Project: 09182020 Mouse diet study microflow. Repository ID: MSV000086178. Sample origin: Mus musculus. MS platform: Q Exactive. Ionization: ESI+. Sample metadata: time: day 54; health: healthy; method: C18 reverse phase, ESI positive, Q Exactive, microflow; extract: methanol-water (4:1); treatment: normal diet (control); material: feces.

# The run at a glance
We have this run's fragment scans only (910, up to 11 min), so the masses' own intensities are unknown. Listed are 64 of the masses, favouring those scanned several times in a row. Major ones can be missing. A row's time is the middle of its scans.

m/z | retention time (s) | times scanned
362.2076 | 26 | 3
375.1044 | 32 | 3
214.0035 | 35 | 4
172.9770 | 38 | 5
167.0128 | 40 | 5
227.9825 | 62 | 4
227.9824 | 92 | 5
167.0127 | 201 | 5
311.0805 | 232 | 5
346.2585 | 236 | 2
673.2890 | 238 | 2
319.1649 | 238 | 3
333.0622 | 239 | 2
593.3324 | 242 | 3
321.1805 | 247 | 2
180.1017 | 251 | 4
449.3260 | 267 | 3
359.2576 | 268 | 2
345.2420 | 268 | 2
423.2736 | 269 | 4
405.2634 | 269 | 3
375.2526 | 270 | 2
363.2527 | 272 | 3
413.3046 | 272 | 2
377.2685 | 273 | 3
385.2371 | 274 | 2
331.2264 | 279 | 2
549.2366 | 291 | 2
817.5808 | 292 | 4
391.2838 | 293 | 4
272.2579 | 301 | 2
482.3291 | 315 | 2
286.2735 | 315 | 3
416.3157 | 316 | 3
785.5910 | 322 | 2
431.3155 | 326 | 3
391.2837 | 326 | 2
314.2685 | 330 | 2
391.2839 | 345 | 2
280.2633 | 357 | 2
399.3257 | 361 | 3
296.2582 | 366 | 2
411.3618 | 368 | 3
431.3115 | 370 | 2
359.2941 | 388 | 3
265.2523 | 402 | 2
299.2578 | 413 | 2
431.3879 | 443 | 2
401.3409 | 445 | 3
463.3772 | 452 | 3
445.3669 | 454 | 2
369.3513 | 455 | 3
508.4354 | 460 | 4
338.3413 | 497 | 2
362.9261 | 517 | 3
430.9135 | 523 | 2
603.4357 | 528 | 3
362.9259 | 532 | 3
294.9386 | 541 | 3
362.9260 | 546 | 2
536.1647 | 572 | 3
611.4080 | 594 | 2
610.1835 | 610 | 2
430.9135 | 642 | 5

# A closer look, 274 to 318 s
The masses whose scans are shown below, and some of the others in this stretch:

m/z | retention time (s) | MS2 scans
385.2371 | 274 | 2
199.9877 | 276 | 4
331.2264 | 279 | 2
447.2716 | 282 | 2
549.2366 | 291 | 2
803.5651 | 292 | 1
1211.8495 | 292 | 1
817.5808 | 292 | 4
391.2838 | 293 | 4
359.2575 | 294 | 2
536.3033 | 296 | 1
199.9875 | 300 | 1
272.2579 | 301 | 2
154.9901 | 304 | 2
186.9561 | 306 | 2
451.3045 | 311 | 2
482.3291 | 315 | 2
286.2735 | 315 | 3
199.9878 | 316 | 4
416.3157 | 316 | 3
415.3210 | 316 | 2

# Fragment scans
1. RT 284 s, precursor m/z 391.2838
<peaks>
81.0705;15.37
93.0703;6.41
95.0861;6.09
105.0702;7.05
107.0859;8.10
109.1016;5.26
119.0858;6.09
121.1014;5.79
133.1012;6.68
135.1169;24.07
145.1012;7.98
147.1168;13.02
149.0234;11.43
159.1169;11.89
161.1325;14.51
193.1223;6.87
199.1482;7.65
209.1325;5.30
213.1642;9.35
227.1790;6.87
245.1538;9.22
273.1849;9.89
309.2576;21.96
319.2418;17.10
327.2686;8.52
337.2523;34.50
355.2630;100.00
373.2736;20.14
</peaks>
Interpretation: Likely formula C24H38O4 ([M+H]+, ion C24H39O4+). Likely class: Steroids and steroid derivatives.
Peaks:
- 373.2736 C24H37O3+ (H2O lost)
- 355.2630 C24H35O2+ (2 H2O lost)
- 337.2523 C24H33O+ (3 H2O lost)
- 327.2686 C23H35O+ (CH2O2 + H2O lost)
- 319.2418 C24H31+
- 309.2576 C23H33+
- 273.1849 C18H25O2+
- 245.1538 C16H21O2+
- 227.1790 C17H23+
- 213.1642 C16H21+
- 209.1325 C16H17+
- 199.1482 C15H19+
- 193.1223 C12H17O2+
- 161.1325 C12H17+
- 159.1169 C12H15+
- 149.0234 C8H5O3+
- 147.1168 C11H15+
- 145.1012 C11H13+
- 135.1169 C10H15+
- 133.1012 C10H13+
- 119.0858 C9H11+
- 109.1016 C8H13+
- 107.0859 C8H11+
- 105.0702 C8H9+
- 95.0861 C7H11+
- 93.0703 C7H9+
- 81.0705 C6H9+
Structure candidates for C24H38O4 [M+H]+, most likely first:
- 3alpha,12beta-Dihydroxy-5beta-chol-9(11)-en-24-oic Acid, CC(CCC(=O)O)C1CCC2C3CCC4CC(O)CCC4(C)C3=CC(O)C12C 0.15
- 3beta-Hydroxy-11-oxo-5beta-cholan-24-oic Acid, CC(CCC(=O)O)C1CCC2C3CCC4CC(O)CCC4(C)C3C(=O)CC12C 0.08
- 3alpha,7beta-Dihydroxy-5beta-chol-22-en-24-oic Acid, CC(C=CC(=O)O)C1CCC2C3C(O)CC4CC(O)CCC4(C)C3CCC12C 0.06
- 7beta-Hydroxy-12-oxo-5beta-cholan-24-oic Acid, CC(CCC(=O)O)C1CCC2C3C(O)CC4CCCCC4(C)C3CC(=O)C12C 0.05
- 3beta,6beta-Dihydroxychol-4-en-24-oic Acid, CC(CCC(=O)O)C1CCC2C3CC(O)C4=CC(O)CCC4(C)C3CCC12C 0.04
- other 0.62

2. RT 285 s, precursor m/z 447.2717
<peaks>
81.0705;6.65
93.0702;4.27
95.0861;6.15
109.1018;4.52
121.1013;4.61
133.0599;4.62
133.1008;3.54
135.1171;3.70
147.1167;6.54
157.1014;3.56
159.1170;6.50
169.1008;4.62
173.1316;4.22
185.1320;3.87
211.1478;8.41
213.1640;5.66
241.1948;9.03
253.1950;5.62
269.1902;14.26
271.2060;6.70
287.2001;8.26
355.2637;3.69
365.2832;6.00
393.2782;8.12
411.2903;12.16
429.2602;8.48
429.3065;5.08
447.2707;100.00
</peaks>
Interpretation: Likely formula C24H40O6 ([M+Na]+, ion C24H40NaO6+). Likely class: Steroids and steroid derivatives. This ion alone may not settle the call.
Peaks:
- 447.2707 precursor
- 429.2602 C24H38NaO5+ (H2O lost)
- 355.2637 C24H35O2+
- 287.2001 C19H27O2+
- 271.2060 C19H27O+
- 241.1948 C18H25+
- 213.1640 C16H21+
- 211.1478 C16H19+
- 185.1320 C14H17+
- 169.1008 C13H13+
- 159.1170 C12H15+
- 157.1014 C12H13+
- 147.1167 C11H15+
- 135.1171 C10H15+
- 133.1008 C10H13+
- 109.1018 C8H13+
- 95.0861 C7H11+
- 93.0702 C7H9+
- 81.0705 C6H9+

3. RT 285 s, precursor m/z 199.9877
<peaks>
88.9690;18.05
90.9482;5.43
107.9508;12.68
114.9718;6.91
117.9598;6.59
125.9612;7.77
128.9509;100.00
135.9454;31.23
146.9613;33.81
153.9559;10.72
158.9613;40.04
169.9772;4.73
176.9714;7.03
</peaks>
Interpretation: Likely inorganic or metal-containing ion.

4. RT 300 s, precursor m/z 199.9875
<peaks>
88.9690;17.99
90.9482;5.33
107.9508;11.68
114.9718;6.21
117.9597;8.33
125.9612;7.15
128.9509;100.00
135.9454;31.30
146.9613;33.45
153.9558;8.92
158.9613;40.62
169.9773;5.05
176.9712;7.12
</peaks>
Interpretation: Likely inorganic or metal-containing ion.

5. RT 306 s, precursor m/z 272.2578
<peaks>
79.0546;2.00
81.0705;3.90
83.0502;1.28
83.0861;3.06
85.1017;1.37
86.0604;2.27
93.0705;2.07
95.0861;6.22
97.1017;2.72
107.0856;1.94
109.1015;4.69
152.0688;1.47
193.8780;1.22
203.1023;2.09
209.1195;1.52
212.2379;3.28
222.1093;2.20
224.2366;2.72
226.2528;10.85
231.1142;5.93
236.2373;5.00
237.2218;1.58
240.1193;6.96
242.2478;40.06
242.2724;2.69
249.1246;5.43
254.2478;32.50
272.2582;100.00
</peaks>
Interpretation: [M+H]+ of C16H33NO2; a weak lead is 3-dehydrohexadecasphinganine, CCCCCCCCCCCCCC(=O)C(N)CO or something close to it.
Peaks:
- 272.2582 precursor
- 254.2478 C16H32NO+ (H2O lost)
- 242.2478 C15H32NO+ (CH2O lost)
- 236.2373 C16H30N+ (2 H2O lost)
- 226.2528 C15H32N+ (CH2O2 lost)
- 224.2366 C15H30N+ (CH4O2 lost)
- 212.2379 C14H30N+ (C2H4O2 lost)
- 109.1015 C8H13+
- 107.0856 C8H11+
- 97.1017 C7H13+
- 95.0861 C7H11+
- 93.0705 C7H9+
- 86.0604 C4H8NO+
- 83.0861 C6H11+
- 81.0705 C6H9+
- 79.0546 C6H7+

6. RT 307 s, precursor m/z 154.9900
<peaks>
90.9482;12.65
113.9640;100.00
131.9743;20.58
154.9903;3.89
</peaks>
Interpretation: Probably not a sample metabolite as such: iron adduct ion, FeC4H7N2O+. This scan alone may not settle the call.

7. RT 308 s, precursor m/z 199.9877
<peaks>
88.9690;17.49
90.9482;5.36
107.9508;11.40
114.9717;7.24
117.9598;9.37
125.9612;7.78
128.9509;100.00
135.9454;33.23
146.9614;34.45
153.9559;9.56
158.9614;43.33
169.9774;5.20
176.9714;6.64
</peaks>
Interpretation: Likely inorganic or metal-containing ion.

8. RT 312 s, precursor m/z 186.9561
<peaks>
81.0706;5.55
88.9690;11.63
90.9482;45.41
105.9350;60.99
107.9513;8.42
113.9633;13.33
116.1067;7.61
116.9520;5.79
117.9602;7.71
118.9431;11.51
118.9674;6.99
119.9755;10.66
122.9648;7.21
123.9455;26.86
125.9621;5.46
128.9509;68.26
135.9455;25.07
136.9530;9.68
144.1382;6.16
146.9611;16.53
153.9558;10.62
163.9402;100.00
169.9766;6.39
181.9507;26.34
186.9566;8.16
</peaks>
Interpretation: Likely inorganic or metal-containing ion.

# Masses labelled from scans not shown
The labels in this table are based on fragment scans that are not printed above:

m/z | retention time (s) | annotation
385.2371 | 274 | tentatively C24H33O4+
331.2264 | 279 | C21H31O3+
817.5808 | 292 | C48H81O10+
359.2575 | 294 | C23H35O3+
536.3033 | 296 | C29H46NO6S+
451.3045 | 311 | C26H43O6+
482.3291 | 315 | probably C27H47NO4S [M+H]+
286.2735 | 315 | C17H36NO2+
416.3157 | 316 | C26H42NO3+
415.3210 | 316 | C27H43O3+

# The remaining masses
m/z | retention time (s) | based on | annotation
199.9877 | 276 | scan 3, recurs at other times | probably an inorganic or metal-containing ion (perhaps background, or a peak's tail)
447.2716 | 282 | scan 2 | probably C24H40O6 [M+Na]+
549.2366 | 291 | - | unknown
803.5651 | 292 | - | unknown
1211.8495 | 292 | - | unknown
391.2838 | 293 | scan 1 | probably C24H38O4 [M+H]+
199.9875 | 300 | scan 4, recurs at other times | probably an inorganic or metal-containing ion (perhaps background, or a peak's tail)
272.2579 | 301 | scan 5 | tentatively 3-dehydrohexadecasphinganine or an isomer, C16H33NO2 [M+H]+
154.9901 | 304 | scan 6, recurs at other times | probably an iron adduct ion (perhaps background, or a peak's tail)
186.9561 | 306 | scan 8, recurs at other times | probably an inorganic or metal-containing ion (perhaps background, or a peak's tail)
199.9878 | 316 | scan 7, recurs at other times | probably an inorganic or metal-containing ion (perhaps background, or a peak's tail)